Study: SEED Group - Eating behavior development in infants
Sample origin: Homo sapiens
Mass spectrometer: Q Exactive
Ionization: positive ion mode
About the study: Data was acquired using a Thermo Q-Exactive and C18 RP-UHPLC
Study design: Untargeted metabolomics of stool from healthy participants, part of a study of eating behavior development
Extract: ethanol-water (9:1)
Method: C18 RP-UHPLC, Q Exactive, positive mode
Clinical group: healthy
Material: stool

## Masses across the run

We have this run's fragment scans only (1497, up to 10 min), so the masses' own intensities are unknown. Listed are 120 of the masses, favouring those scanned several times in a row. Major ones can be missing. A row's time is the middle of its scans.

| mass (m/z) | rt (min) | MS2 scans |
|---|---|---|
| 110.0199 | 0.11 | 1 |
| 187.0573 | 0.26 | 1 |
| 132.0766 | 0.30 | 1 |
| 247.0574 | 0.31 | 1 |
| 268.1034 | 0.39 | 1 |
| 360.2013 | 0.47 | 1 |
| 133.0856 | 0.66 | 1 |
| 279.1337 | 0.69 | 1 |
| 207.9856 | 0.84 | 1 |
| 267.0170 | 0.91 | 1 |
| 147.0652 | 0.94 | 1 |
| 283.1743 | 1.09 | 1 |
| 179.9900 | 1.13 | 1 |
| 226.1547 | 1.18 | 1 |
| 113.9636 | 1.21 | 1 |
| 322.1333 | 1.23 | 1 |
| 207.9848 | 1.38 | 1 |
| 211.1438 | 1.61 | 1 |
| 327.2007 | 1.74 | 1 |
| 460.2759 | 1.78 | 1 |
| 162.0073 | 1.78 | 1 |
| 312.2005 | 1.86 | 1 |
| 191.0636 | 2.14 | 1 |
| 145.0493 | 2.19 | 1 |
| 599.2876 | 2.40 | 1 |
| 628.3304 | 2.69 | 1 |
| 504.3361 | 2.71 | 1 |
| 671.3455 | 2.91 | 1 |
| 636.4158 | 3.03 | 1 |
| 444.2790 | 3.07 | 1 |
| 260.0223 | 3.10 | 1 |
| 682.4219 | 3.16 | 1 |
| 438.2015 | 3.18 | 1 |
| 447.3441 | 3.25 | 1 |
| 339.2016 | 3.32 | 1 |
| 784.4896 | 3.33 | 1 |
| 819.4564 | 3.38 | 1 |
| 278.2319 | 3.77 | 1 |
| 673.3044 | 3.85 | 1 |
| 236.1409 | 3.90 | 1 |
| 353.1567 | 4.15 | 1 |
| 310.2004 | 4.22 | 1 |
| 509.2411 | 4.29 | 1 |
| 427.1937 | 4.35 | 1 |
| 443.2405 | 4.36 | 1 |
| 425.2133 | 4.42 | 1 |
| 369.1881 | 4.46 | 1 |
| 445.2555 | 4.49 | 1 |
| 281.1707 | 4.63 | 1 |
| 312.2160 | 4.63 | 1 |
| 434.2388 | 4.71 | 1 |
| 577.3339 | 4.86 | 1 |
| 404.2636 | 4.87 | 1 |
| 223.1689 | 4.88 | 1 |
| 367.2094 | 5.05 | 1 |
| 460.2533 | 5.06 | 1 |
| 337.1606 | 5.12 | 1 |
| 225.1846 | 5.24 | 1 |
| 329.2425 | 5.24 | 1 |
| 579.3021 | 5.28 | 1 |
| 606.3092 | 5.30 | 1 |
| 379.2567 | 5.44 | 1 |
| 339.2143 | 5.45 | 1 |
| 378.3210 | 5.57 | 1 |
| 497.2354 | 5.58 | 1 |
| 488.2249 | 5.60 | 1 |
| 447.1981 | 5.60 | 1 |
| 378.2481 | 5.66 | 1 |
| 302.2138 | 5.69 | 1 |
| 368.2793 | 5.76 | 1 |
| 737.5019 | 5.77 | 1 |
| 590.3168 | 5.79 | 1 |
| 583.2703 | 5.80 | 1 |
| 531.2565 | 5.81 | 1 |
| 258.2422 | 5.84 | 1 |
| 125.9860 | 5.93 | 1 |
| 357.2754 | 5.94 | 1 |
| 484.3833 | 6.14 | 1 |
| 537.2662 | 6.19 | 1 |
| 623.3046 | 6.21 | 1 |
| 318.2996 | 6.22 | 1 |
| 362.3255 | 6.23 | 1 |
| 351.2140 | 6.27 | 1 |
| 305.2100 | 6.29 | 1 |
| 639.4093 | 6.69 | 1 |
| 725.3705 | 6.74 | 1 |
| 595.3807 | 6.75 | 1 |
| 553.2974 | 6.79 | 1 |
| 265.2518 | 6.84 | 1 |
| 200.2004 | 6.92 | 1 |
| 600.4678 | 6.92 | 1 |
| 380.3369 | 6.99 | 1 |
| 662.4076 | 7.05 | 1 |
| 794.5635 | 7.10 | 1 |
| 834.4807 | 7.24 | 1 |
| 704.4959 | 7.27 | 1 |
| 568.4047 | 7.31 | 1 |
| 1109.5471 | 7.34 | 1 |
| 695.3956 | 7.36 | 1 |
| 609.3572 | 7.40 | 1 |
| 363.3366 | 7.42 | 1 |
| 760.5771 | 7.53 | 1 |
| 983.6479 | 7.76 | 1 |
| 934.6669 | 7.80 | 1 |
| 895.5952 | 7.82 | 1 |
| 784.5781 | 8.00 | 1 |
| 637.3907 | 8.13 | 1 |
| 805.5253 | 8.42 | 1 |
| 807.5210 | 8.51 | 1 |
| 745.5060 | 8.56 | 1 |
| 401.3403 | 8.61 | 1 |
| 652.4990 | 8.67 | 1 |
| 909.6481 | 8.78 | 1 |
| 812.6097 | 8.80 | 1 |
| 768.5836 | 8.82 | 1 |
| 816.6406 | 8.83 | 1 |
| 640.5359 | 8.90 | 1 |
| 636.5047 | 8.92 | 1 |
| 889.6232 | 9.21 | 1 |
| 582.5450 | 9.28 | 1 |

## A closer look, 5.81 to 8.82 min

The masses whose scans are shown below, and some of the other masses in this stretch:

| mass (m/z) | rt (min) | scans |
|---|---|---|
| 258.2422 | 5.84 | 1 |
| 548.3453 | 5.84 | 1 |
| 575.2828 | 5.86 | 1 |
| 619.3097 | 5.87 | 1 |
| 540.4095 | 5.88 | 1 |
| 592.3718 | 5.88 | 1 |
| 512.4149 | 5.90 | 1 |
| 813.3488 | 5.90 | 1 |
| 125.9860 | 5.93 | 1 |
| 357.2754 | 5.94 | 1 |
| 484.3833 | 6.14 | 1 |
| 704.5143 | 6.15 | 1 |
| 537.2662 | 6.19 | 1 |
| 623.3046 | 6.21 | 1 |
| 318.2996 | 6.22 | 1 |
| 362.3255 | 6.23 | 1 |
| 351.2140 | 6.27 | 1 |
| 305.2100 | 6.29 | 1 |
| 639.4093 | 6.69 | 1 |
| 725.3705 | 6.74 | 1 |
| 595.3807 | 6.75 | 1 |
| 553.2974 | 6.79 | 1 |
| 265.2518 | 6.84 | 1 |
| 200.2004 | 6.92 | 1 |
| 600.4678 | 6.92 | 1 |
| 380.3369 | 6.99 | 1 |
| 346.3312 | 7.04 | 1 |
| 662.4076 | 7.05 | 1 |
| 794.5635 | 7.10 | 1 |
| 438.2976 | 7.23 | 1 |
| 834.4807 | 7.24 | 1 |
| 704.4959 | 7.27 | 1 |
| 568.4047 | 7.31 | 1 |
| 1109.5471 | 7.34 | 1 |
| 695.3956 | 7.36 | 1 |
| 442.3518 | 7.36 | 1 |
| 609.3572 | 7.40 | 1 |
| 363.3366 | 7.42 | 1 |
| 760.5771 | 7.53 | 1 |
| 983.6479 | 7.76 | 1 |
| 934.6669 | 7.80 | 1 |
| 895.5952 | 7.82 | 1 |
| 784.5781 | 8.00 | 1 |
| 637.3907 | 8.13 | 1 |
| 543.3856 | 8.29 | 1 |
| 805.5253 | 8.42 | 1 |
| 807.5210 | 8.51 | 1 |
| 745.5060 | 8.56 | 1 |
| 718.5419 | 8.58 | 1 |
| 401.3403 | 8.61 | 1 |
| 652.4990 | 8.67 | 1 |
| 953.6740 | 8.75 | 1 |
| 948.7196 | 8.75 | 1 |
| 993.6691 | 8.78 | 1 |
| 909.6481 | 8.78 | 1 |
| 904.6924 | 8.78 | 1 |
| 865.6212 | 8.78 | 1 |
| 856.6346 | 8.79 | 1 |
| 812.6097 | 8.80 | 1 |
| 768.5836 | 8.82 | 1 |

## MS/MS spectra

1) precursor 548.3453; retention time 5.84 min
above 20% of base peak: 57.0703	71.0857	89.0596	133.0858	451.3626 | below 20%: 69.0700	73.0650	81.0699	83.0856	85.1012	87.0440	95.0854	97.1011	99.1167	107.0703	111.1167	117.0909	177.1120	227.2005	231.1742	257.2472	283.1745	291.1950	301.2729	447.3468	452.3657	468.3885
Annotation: Tentatively CCCCCCCCCCCCOCCOCCOCCOCCOCCOCCOS(=O)(=O)O or a related isomer (C24H50O10S, [M+NH4]+). (p = 0.58). Class: Organic sulfuric acids and derivatives.
Fragment ions: 57.0703: C4H9+ | 71.0857: C5H11+ | 73.0650: C4H9O+ | 85.1012: C6H13+ | 87.0440: C4H7O2+ | 89.0596: C4H9O2+ | 177.1120: C8H17O4+ | 227.2005: C14H27O2+ | 257.2472: C16H33O2+ | 283.1745: C12H27O7+ | 451.3626: C24H51O7+ (H3NO3S lost)

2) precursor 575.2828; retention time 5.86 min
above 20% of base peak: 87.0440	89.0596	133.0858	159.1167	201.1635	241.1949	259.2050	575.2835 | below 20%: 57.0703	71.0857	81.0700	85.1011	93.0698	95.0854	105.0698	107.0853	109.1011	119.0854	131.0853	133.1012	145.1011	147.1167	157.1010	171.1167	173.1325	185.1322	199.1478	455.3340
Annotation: Elutes with scan 1, and together they fit one molecule, C24H50O10S, as [M+NH4]+ there and [M+2Na-H]+ here. Without that clue: Ranked ion formulas (unconfirmed): C31H43O10+ 0.56. Under C31H43O10+: assigned ions: 259.2050 C18H27O+, 241.1949 C18H25+, 201.1635 C15H21+, 199.1478 C15H19+, 185.1322 C14H17+, 173.1325 C13H17+, 171.1167 C13H15+, 159.1167 C12H15+, 157.1010 C12H13+, 147.1167 C11H15+, 145.1011 C11H13+, 131.0853 C10H11+, 119.0854 C9H11+, 109.1011 C8H13+, 107.0853 C8H11+, 105.0698 C8H9+, 95.0854 C7H11+, 93.0698 C7H9+, 89.0596 C4H9O2+, 87.0440 C4H7O2+, 85.1011 C6H13+, 81.0700 C6H9+, 71.0857 C5H11+, 57.0703 C4H9+.

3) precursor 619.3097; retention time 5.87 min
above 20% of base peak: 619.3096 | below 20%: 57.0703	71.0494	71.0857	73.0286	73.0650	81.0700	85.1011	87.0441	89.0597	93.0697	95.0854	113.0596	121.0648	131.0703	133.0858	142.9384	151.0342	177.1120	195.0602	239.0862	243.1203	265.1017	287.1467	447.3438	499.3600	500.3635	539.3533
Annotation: Low-mass fragments fit 131.0703 C6H11O3+, 121.0648 C8H9O+, 95.0854 C7H11+, 93.0697 C7H9+, 89.0597 C4H9O2+, 87.0441 C4H7O2+, 85.1011 C6H13+, 81.0700 C6H9+, 73.0650 C4H9O+, 73.0286 C3H5O2+, 71.0857 C5H11+, 71.0494 C4H7O+, 57.0703 C4H9+.

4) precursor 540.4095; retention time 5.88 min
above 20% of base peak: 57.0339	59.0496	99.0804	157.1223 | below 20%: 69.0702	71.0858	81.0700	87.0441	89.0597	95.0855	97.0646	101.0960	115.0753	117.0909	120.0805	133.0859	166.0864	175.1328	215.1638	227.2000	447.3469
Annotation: Likely formula C27H54O9 ([M+NH4]+, ion C27H58NO9+). This scan alone may not settle the call. (p = 0.72).
Fragment ions: 57.0339: C3H5O+ | 59.0496: C3H7O+ | 81.0700: C6H9+ | 87.0441: C4H7O2+ | 89.0597: C4H9O2+ | 99.0804: C6H11O+ | 101.0960: C6H13O+ | 115.0753: C6H11O2+ | 117.0909: C6H13O2+ | 157.1223: C9H17O2+ | 175.1328: C9H19O3+
Ranked candidates for C27H54O9 [M+NH4]+: C=CCOCC(C)OCC(C)OCC(C)OCC(C)OCC(C)OCC(C)OCC(C)OCC(C)O (in silico) 7% | C=CCOC(C)COC(C)COC(C)COC(C)COC(C)COC(C)COC(C)COC(C)CO (in silico) 4% | not listed 89%

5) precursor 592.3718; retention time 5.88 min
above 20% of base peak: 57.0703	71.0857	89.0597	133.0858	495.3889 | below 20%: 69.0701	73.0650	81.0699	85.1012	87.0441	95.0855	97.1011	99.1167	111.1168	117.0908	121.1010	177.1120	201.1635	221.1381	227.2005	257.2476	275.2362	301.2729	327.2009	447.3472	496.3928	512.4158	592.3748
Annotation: Tentatively CCCCCCCCCCCCOCCOCCOCCOCCOCCOCCOCCOS(=O)(=O)O or a related isomer (C26H54O11S, [M+NH4]+). (p = 0.55). Class: Organic sulfuric acids and derivatives.
Fragment ions: 57.0703: C4H9+ | 71.0857: C5H11+ | 73.0650: C4H9O+ | 85.1012: C6H13+ | 87.0441: C4H7O2+ | 89.0597: C4H9O2+ | 117.0908: C6H13O2+ | 177.1120: C8H17O4+ | 227.2005: C14H27O2+ | 257.2476: C16H33O2+ | 301.2729: C18H37O3+ | 327.2009: C14H31O8+ | 495.3889: C26H55O8+ (H3NO3S lost) | 592.3748: precursor

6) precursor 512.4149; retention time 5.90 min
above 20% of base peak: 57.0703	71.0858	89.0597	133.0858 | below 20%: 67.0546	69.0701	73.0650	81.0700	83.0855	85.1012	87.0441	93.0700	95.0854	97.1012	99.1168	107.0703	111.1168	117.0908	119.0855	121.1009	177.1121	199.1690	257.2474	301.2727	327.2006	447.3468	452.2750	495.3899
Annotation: Tentatively Dodecylheptaglycol, CCCCCCCCCCCCOCCOCCOCCOCCOCCOCCOCCO or a related isomer (C26H54O8, [M+NH4]+). (p = 0.53). Class: Organooxygen compounds.
Fragment ions: 57.0703: C4H9+ | 71.0858: C5H11+ | 73.0650: C4H9O+ | 85.1012: C6H13+ | 87.0441: C4H7O2+ | 89.0597: C4H9O2+ | 97.1012: C7H13+ | 117.0908: C6H13O2+ | 177.1121: C8H17O4+ | 199.1690: C12H23O2+ | 257.2474: C16H33O2+ | 327.2006: C14H31O8+ | 495.3899: C26H55O8+ (NH3 lost)

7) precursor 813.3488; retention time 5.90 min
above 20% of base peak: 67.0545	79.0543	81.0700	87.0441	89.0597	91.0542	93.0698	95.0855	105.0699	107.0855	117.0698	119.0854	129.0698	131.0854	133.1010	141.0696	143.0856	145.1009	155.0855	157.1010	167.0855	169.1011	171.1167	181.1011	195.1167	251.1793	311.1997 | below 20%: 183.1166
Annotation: Low-mass fragments fit 171.1167 C13H15+, 169.1011 C13H13+, 157.1010 C12H13+, 155.0855 C12H11+, 145.1009 C11H13+, 143.0856 C11H11+, 141.0696 C11H9+, 131.0854 C10H11+, 129.0698 C10H9+, 119.0854 C9H11+, 117.0698 C9H9+, 107.0855 C8H11+, 105.0699 C8H9+, 95.0855 C7H11+, 93.0698 C7H9+, 91.0542 C7H7+, 89.0597 C4H9O2+, 87.0441 C4H7O2+, 81.0700 C6H9+, 79.0543 C6H7+, 67.0545 C5H7+.

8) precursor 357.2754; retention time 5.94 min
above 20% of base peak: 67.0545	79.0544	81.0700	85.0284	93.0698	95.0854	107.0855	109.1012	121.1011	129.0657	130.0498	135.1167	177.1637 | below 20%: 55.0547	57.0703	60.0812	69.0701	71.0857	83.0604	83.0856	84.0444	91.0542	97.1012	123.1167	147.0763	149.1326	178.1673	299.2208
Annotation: Tentatively Gln-C14:0, CCCCCCCCCCCCCC(=O)NC(CCC(N)=O)C(=O)O or a related isomer (C19H36N2O4, [M+H]+). (p = 0.56). Class: Carboxylic acids and derivatives. This scan alone may not settle the call.
Fragment ions: 55.0547: C4H7+ | 57.0703: C4H9+ | 60.0812: C3H10N+ | 67.0545: C5H7+ | 69.0701: C5H9+ | 71.0857: C5H11+ | 79.0544: C6H7+ | 81.0700: C6H9+ | 83.0604: C4H7N2+ | 83.0856: C6H11+ | 84.0444: C4H6NO+ | 85.0284: C4H5O2+ | 91.0542: C7H7+ | 93.0698: C7H9+ | 95.0854: C7H11+ | 97.1012: C7H13+ | 107.0855: C8H11+ | 109.1012: C8H13+ | 121.1011: C9H13+ | 123.1167: C9H15+ | 129.0657: C5H9N2O2+ | 130.0498: C5H8NO3+ | 135.1167: C10H15+ | 147.0763: C5H11N2O3+ | 149.1326: C11H17+ | 177.1637: C13H21+ | 299.2208: C17H31O4+ (C2H6N2 lost)

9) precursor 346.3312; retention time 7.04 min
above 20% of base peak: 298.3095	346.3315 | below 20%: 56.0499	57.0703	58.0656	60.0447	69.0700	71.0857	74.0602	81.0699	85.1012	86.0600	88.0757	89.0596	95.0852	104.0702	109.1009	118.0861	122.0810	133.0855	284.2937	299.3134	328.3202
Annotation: Composition C20H44NO3+; not identified further. (p = 0.98). Class: Organonitrogen compounds.
Fragment ions: 56.0499: C3H6N+ | 57.0703: C4H9+ | 58.0656: C3H8N+ | 60.0447: C2H6NO+ | 71.0857: C5H11+ | 74.0602: C3H8NO+ | 85.1012: C6H13+ | 88.0757: C4H10NO+ | 118.0861: C5H12NO2+ | 122.0810: C4H12NO3+ | 298.3095: C19H40NO+ (CH4O2 lost) | 328.3202: C20H42NO2+ (H2O lost) | 346.3315: precursor

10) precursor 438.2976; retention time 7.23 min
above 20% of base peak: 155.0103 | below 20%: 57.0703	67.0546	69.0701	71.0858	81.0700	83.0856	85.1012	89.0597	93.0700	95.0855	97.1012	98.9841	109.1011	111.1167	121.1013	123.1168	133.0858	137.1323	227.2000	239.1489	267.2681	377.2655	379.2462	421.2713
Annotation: Composition C21H45NO6P+; not identified further. (p = 0.99).
Fragment ions: 57.0703: C4H9+ | 67.0546: C5H7+ | 69.0701: C5H9+ | 71.0858: C5H11+ | 81.0700: C6H9+ | 83.0856: C6H11+ | 85.1012: C6H13+ | 95.0855: C7H11+ | 97.1012: C7H13+ | 98.9841: H4O4P+ | 109.1011: C8H13+ | 111.1167: C8H15+ | 123.1168: C9H15+ | 155.0103: C3H8O5P+ | 227.2000: C14H27O2+ | 267.2681: C18H35O+ | 421.2713: C21H42O6P+ (NH3 lost)
Ranked candidates for C21H41O6P [M+NH4]+: CPA(18:0/0:0), CCCCCCCCCCCCCCCCCC(=O)OCC1COP(=O)(O)O1 45% | CCCCCCCC=CCCCCCCCCC1OCC(COP(=O)(O)O)O1 3% | not listed 52%

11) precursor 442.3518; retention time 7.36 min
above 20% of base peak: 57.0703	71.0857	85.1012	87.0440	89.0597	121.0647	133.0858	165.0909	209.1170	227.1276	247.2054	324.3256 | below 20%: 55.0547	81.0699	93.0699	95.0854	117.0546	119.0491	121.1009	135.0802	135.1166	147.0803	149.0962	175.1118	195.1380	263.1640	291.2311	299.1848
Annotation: Composition C25H48NO5+; not identified further. (p = 0.96).
Fragment ions: 55.0547: C4H7+ | 57.0703: C4H9+ | 71.0857: C5H11+ | 81.0699: C6H9+ | 85.1012: C6H13+ | 87.0440: C4H7O2+ | 93.0699: C7H9+ | 95.0854: C7H11+ | 117.0546: C5H9O3+ | 119.0491: C8H7O+ | 121.0647: C8H9O+ | 121.1009: C9H13+ | 135.0802: C9H11O+ | 135.1166: C10H15+ | 147.0803: C10H11O+ | 149.0962: C10H13O+ | 165.0909: C10H13O2+ | 175.1118: C12H15O+ | 195.1380: C12H19O2+ | 209.1170: C12H17O3+ | 227.1276: C12H19O4+ | 299.1848: C16H27O5+ | 324.3256: C21H42NO+

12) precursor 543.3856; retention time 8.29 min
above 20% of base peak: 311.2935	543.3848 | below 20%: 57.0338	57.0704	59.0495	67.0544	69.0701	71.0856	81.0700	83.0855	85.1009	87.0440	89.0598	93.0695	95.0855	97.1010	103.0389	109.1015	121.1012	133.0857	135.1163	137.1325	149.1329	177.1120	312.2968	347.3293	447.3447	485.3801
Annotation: Likely formula C28H56O8 ([M+Na]+, ion C28H56NaO8+). (p = 0.97).
Fragment ions: 57.0338: C3H5O+ | 57.0704: C4H9+ | 59.0495: C3H7O+ | 67.0544: C5H7+ | 69.0701: C5H9+ | 71.0856: C5H11+ | 81.0700: C6H9+ | 83.0855: C6H11+ | 85.1009: C6H13+ | 87.0440: C4H7O2+ | 95.0855: C7H11+ | 97.1010: C7H13+ | 103.0389: C4H7O3+ | 109.1015: C8H13+ | 121.1012: C9H13+ | 135.1163: C10H15+ | 149.1329: C11H17+ | 311.2935: C20H39O2+ | 347.3293: C22H44NaO+ | 485.3801: C26H54NaO6+ (C2H2O2 lost) | 543.3848: precursor
Ranked candidates for C28H56O8 [M+Na]+: CCCCCCCCCCCCCCCCOCCOCCOCCOCCOCCOCC(=O)O 10% | not listed 90%

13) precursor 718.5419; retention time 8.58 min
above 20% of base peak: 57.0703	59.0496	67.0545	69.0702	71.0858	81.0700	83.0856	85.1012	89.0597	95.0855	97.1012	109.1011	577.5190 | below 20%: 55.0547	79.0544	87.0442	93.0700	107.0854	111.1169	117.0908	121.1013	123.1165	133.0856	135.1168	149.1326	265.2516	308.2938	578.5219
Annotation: Composition C39H77NO8P+; not identified further. (p = 1.00). Class: Glycerophospholipids.
Fragment ions: 55.0547: C4H7+ | 57.0703: C4H9+ | 59.0496: C3H7O+ | 67.0545: C5H7+ | 69.0702: C5H9+ | 71.0858: C5H11+ | 79.0544: C6H7+ | 81.0700: C6H9+ | 83.0856: C6H11+ | 85.1012: C6H13+ | 87.0442: C4H7O2+ | 93.0700: C7H9+ | 95.0855: C7H11+ | 97.1012: C7H13+ | 107.0854: C8H11+ | 109.1011: C8H13+ | 111.1169: C8H15+ | 117.0908: C6H13O2+ | 121.1013: C9H13+ | 123.1165: C9H15+ | 135.1168: C10H15+ | 149.1326: C11H17+ | 265.2516: C18H33O+ | 308.2938: C20H38NO+ | 577.5190: C37H69O4+

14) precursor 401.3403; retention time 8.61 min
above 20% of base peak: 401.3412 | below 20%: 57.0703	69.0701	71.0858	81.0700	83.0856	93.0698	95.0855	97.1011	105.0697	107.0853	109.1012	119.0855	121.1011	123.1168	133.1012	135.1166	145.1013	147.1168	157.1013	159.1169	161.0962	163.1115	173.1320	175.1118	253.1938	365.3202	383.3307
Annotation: [M+H]+ of 7-Oxocholesterol (C27H44O2); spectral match. CC(C)CCCC(C)C1CCC2C3C(=O)C=C4CC(O)CCC4(C)C3CCC12C The isomer Calcidiol (C=C1CCC(O)CC1=CC=C1CCCC2(C)C1CCC2C(C)CCCC(C)(C)O) fits about as well. Belongs to Lipids and lipid-like molecules > Steroids and steroid derivatives.
Fragment ions: 57.0703: C4H9+ | 69.0701: C5H9+ | 81.0700: C6H9+ | 83.0856: C6H11+ | 93.0698: C7H9+ | 95.0855: C7H11+ | 105.0697: C8H9+ | 107.0853: C8H11+ | 109.1012: C8H13+ | 119.0855: C9H11+ | 121.1011: C9H13+ | 123.1168: C9H15+ | 135.1166: C10H15+ | 145.1013: C11H13+ | 147.1168: C11H15+ | 157.1013: C12H13+ | 159.1169: C12H15+ | 161.0962: C11H13O+ | 163.1115: C11H15O+ | 173.1320: C13H17+ | 175.1118: C12H15O+ | 365.3202: C27H41+ (2 H2O lost) | 383.3307: C27H43O+ (H2O lost) | 401.3412: precursor

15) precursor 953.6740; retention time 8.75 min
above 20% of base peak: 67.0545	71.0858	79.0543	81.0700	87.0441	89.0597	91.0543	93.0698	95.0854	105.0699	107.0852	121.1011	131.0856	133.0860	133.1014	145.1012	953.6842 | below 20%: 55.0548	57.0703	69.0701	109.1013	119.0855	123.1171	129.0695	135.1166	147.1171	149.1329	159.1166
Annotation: Likely formula C48H98O16 ([M+Na]+, ion C48H98NaO16+). Another ion of the same compound would help confirm this. (p = 0.79).
Fragment ions: 55.0548: C4H7+ | 57.0703: C4H9+ | 67.0545: C5H7+ | 69.0701: C5H9+ | 71.0858: C5H11+ | 79.0543: C6H7+ | 81.0700: C6H9+ | 87.0441: C4H7O2+ | 89.0597: C4H9O2+ | 91.0543: C7H7+ | 93.0698: C7H9+ | 95.0854: C7H11+ | 105.0699: C8H9+ | 107.0852: C8H11+ | 109.1013: C8H13+ | 119.0855: C9H11+ | 121.1011: C9H13+ | 123.1171: C9H15+ | 129.0695: C10H9+ | 131.0856: C10H11+ | 135.1166: C10H15+ | 145.1012: C11H13+ | 147.1171: C11H15+ | 149.1329: C11H17+ | 159.1166: C12H15+ | 953.6842: precursor

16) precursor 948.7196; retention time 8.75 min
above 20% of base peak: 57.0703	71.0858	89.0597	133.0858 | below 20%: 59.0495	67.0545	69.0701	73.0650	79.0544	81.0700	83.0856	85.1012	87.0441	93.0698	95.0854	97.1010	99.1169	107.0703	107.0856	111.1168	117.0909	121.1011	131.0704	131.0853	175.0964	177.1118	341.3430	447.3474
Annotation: Appears at about the same time as scan 15, and the two masses fit one molecule, C48H98O16, as [M+Na]+ there and [M+NH4]+ here. That would make the ion C48H102NO16+.
Fragment ions: 57.0703: C4H9+ | 59.0495: C3H7O+ | 69.0701: C5H9+ | 71.0858: C5H11+ | 73.0650: C4H9O+ | 81.0700: C6H9+ | 83.0856: C6H11+ | 85.1012: C6H13+ | 87.0441: C4H7O2+ | 89.0597: C4H9O2+ | 97.1010: C7H13+ | 111.1168: C8H15+ | 117.0909: C6H13O2+ | 131.0704: C6H11O3+ | 177.1118: C8H17O4+ | 447.3474: C28H47O4+
Ranked candidates for C48H98O16 [M+NH4]+: CCCCCCCCCCCCCCCCCCOCCOCCOCCOCCOCCOCCOCCOCCOCCOCCOCCOCCOCCOCCOCCO 39% | not listed 61%

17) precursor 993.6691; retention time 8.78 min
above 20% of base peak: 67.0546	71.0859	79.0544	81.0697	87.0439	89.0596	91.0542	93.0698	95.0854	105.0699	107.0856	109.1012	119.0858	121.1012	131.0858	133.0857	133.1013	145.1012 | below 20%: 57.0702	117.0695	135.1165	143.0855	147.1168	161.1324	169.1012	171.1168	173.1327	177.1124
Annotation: Ion formula probably C50H98NaO17+. Another ion of the same compound would help confirm this. (p = 0.73).
Fragment ions: 57.0702: C4H9+ | 67.0546: C5H7+ | 71.0859: C5H11+ | 79.0544: C6H7+ | 81.0697: C6H9+ | 87.0439: C4H7O2+ | 89.0596: C4H9O2+ | 91.0542: C7H7+ | 93.0698: C7H9+ | 95.0854: C7H11+ | 105.0699: C8H9+ | 107.0856: C8H11+ | 109.1012: C8H13+ | 117.0695: C9H9+ | 119.0858: C9H11+ | 121.1012: C9H13+ | 131.0858: C10H11+ | 135.1165: C10H15+ | 143.0855: C11H11+ | 145.1012: C11H13+ | 147.1168: C11H15+ | 161.1324: C12H17+ | 169.1012: C13H13+ | 171.1168: C13H15+ | 173.1327: C13H17+ | 177.1124: C8H17O4+

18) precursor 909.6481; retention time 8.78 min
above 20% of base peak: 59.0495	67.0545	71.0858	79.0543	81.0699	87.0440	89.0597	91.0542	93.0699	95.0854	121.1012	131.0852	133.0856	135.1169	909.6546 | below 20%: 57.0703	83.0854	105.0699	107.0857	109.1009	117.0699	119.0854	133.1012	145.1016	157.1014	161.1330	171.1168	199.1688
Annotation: Likely formula C46H94O15 ([M+Na]+, ion C46H94NaO15+). (p = 0.86). Class: Organooxygen compounds. Another ion of the same compound would help confirm this.
Fragment ions: 57.0703: C4H9+ | 59.0495: C3H7O+ | 67.0545: C5H7+ | 71.0858: C5H11+ | 79.0543: C6H7+ | 81.0699: C6H9+ | 83.0854: C6H11+ | 87.0440: C4H7O2+ | 89.0597: C4H9O2+ | 91.0542: C7H7+ | 93.0699: C7H9+ | 95.0854: C7H11+ | 105.0699: C8H9+ | 107.0857: C8H11+ | 109.1009: C8H13+ | 117.0699: C9H9+ | 119.0854: C9H11+ | 121.1012: C9H13+ | 131.0852: C10H11+ | 135.1169: C10H15+ | 145.1016: C11H13+ | 157.1014: C12H13+ | 161.1330: C12H17+ | 171.1168: C13H15+ | 199.1688: C12H23O2+ | 909.6546: precursor

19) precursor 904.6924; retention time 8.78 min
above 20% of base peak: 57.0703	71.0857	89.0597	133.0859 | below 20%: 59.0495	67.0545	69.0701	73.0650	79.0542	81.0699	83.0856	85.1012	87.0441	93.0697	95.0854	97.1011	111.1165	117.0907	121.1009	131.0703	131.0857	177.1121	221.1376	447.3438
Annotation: Elutes with scan 18, and the two masses fit one molecule, C46H94O15, as [M+Na]+ there and [M+NH4]+ here. Tentatively CCCCCCCCCCCCCCCCCCOCCOCCOCCOCCOCCOCCOCCOCCOCCOCCOCCOCCOCCOCCO or a related isomer (C46H94O15, [M+NH4]+). (p = 0.65).
Fragment ions: 57.0703: C4H9+ | 67.0545: C5H7+ | 69.0701: C5H9+ | 71.0857: C5H11+ | 73.0650: C4H9O+ | 81.0699: C6H9+ | 83.0856: C6H11+ | 85.1012: C6H13+ | 87.0441: C4H7O2+ | 89.0597: C4H9O2+ | 95.0854: C7H11+ | 97.1011: C7H13+ | 117.0907: C6H13O2+ | 177.1121: C8H17O4+

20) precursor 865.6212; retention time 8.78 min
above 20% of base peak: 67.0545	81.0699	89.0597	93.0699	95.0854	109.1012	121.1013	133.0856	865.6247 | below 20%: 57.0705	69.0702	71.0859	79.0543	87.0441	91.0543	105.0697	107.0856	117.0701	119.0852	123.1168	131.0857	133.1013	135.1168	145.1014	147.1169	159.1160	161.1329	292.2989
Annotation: Likely formula C44H90O14 ([M+Na]+, ion C44H90NaO14+). Another ion of the same compound would help confirm this. (p = 0.75).
Fragment ions: 57.0705: C4H9+ | 67.0545: C5H7+ | 69.0702: C5H9+ | 71.0859: C5H11+ | 79.0543: C6H7+ | 81.0699: C6H9+ | 87.0441: C4H7O2+ | 89.0597: C4H9O2+ | 91.0543: C7H7+ | 93.0699: C7H9+ | 95.0854: C7H11+ | 105.0697: C8H9+ | 107.0856: C8H11+ | 109.1012: C8H13+ | 117.0701: C9H9+ | 119.0852: C9H11+ | 121.1013: C9H13+ | 123.1168: C9H15+ | 131.0857: C10H11+ | 135.1168: C10H15+ | 145.1014: C11H13+ | 147.1169: C11H15+ | 159.1160: C12H15+ | 161.1329: C12H17+ | 865.6247: precursor

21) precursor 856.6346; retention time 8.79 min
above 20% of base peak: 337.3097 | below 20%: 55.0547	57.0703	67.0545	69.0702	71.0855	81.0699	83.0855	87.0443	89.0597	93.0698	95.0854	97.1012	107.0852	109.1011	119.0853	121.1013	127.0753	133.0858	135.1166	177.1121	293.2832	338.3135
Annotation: Likely formula C44H86O14 ([M+NH4]+, ion C44H90NO14+). This scan alone may not settle the call. (p = 0.75).
Fragment ions: 69.0702: C5H9+ | 81.0699: C6H9+ | 89.0597: C4H9O2+ | 95.0854: C7H11+ | 127.0753: C7H11O2+ | 293.2832: C20H37O+ | 337.3097: C22H41O2+
Ranked candidates for C44H86O14 [M+NH4]+: CCCCCCCCCCCC(=O)OCCOCCOCCOCCOCCOCCOCCOCCOCCOCCOCCOC(=O)CCCCCCCCC 18% | CCCCCCCCCCCCCC(=O)OCCOCCOCCOCCOCCOCCOCCOCCOCCOCCOCCOC(=O)CCCCCCC (in silico) 12% | not listed 70%

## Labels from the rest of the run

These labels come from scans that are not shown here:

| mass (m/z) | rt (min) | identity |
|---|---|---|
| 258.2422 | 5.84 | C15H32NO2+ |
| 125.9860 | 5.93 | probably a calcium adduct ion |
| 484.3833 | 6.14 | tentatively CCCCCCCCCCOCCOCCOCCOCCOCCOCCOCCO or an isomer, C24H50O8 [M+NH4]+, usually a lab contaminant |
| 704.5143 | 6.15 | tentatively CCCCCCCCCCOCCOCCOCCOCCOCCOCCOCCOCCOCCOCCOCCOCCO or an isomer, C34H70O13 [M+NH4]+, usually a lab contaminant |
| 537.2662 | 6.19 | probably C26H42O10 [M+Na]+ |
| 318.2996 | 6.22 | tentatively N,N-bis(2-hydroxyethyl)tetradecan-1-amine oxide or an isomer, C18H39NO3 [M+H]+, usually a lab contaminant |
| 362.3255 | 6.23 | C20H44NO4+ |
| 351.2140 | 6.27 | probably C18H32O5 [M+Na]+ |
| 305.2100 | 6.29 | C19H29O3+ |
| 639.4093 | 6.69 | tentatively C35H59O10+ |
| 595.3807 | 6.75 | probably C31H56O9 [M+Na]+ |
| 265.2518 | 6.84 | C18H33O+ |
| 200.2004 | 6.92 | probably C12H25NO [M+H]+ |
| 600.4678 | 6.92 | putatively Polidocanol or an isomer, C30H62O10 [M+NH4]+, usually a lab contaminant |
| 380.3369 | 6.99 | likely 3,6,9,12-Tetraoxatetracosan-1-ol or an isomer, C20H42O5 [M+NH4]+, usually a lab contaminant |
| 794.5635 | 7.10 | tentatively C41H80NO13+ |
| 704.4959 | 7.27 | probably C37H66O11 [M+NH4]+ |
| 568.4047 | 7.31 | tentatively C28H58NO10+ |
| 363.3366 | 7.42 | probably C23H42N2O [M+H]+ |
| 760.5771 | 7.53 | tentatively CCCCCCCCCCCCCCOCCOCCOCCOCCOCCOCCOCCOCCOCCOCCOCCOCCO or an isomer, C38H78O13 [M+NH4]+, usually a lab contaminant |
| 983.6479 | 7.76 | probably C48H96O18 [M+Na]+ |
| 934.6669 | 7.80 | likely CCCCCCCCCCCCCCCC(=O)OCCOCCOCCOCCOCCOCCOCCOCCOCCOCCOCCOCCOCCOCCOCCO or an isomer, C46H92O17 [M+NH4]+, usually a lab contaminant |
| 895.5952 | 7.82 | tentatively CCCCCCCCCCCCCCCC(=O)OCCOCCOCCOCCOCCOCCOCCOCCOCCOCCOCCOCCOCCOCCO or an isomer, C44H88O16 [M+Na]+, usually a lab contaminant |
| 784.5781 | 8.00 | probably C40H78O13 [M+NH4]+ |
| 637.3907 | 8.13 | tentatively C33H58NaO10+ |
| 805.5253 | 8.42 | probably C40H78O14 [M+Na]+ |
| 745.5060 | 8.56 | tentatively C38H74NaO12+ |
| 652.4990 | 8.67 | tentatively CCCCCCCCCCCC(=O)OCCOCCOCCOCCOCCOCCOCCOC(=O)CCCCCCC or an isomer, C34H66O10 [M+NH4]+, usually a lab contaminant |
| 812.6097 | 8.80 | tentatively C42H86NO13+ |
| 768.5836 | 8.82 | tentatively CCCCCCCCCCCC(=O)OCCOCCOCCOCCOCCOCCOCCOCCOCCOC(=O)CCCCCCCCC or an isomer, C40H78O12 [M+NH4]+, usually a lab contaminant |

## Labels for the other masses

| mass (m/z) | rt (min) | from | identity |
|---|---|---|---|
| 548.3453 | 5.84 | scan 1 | tentatively CCCCCCCCCCCCOCCOCCOCCOCCOCCOCCOS(=O)(=O)O or an isomer, C24H50O10S [M+NH4]+, usually a lab contaminant |
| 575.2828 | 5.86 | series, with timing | probably [M+2Na-H]+ of the molecule that gives 548.3453 (tentatively CCCCCCCCCCCCOCCOCCOCCOCCOCCOCCOS(=O)(=O)O or an isomer), usually a lab contaminant |
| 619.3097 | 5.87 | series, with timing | probably [M+2Na-H]+ of the molecule that gives 592.3718 (tentatively CCCCCCCCCCCCOCCOCCOCCOCCOCCOCCOCCOS(=O)(=O)O or an isomer), usually a lab contaminant |
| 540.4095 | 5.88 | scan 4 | probably C27H54O9 [M+NH4]+ |
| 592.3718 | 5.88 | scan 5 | tentatively CCCCCCCCCCCCOCCOCCOCCOCCOCCOCCOCCOS(=O)(=O)O or an isomer, C26H54O11S [M+NH4]+, usually a lab contaminant |
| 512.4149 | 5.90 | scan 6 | tentatively Dodecylheptaglycol or an isomer, C26H54O8 [M+NH4]+, usually a lab contaminant |
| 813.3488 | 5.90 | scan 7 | not assigned |
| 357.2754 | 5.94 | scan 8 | tentatively Gln-C14:0 or an isomer, C19H36N2O4 [M+H]+ |
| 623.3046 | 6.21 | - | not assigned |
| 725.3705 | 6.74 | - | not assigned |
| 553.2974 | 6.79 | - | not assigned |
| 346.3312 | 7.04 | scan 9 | C20H44NO3+ |
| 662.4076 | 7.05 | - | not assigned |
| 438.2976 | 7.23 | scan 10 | C21H45NO6P+ |
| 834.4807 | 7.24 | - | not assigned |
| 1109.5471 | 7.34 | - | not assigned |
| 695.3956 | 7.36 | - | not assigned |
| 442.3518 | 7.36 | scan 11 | C25H48NO5+ |
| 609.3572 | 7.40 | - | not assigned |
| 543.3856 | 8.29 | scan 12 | probably C28H56O8 [M+Na]+ |
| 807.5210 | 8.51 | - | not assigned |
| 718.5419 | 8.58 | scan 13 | C39H77NO8P+ |
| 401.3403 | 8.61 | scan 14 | putatively 7-Oxocholesterol or an isomer, C27H44O2 [M+H]+ |
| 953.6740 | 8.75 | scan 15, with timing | probably [M+Na]+ of the molecule that gives 948.7196 (C48H98O16) |
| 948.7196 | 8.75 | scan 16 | probably C48H98O16 [M+NH4]+ |
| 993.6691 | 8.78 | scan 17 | tentatively C50H98NaO17+ |
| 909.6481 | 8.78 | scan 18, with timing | probably [M+Na]+ of the molecule that gives 904.6924 (C46H94O15), usually a lab contaminant |
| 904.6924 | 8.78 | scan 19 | tentatively CCCCCCCCCCCCCCCCCCOCCOCCOCCOCCOCCOCCOCCOCCOCCOCCOCCOCCOCCOCCO or an isomer, C46H94O15 [M+NH4]+, usually a lab contaminant |
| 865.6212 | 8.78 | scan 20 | probably C44H90O14 [M+Na]+ |
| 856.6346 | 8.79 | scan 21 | probably C44H86O14 [M+NH4]+ |

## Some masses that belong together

- At 5.84 min, 2 masses probably come from one molecule, tentatively CCCCCCCCCCCCOCCOCCOCCOCCOCCOCCOS(=O)(=O)O or an isomer (C24H50O10S), usually a lab contaminant: 548.3453 [M+NH4]+ and 575.2828 [M+2Na-H]+.
- At 5.88 min, 2 masses probably come from one molecule, tentatively CCCCCCCCCCCCOCCOCCOCCOCCOCCOCCOCCOS(=O)(=O)O or an isomer (C26H54O11S), usually a lab contaminant: 592.3718 [M+NH4]+ and 619.3097 [M+2Na-H]+.
- At 8.75 min, 2 masses probably come from one molecule, C48H98O16: 948.7196 [M+NH4]+ and 953.6740 [M+Na]+.
- At 8.78 min, 2 masses probably come from one molecule, tentatively CCCCCCCCCCCCCCCCCCOCCOCCOCCOCCOCCOCCOCCOCCOCCOCCOCCOCCOCCOCCO or an isomer (C46H94O15), usually a lab contaminant: 904.6924 [M+NH4]+ and 909.6481 [M+Na]+.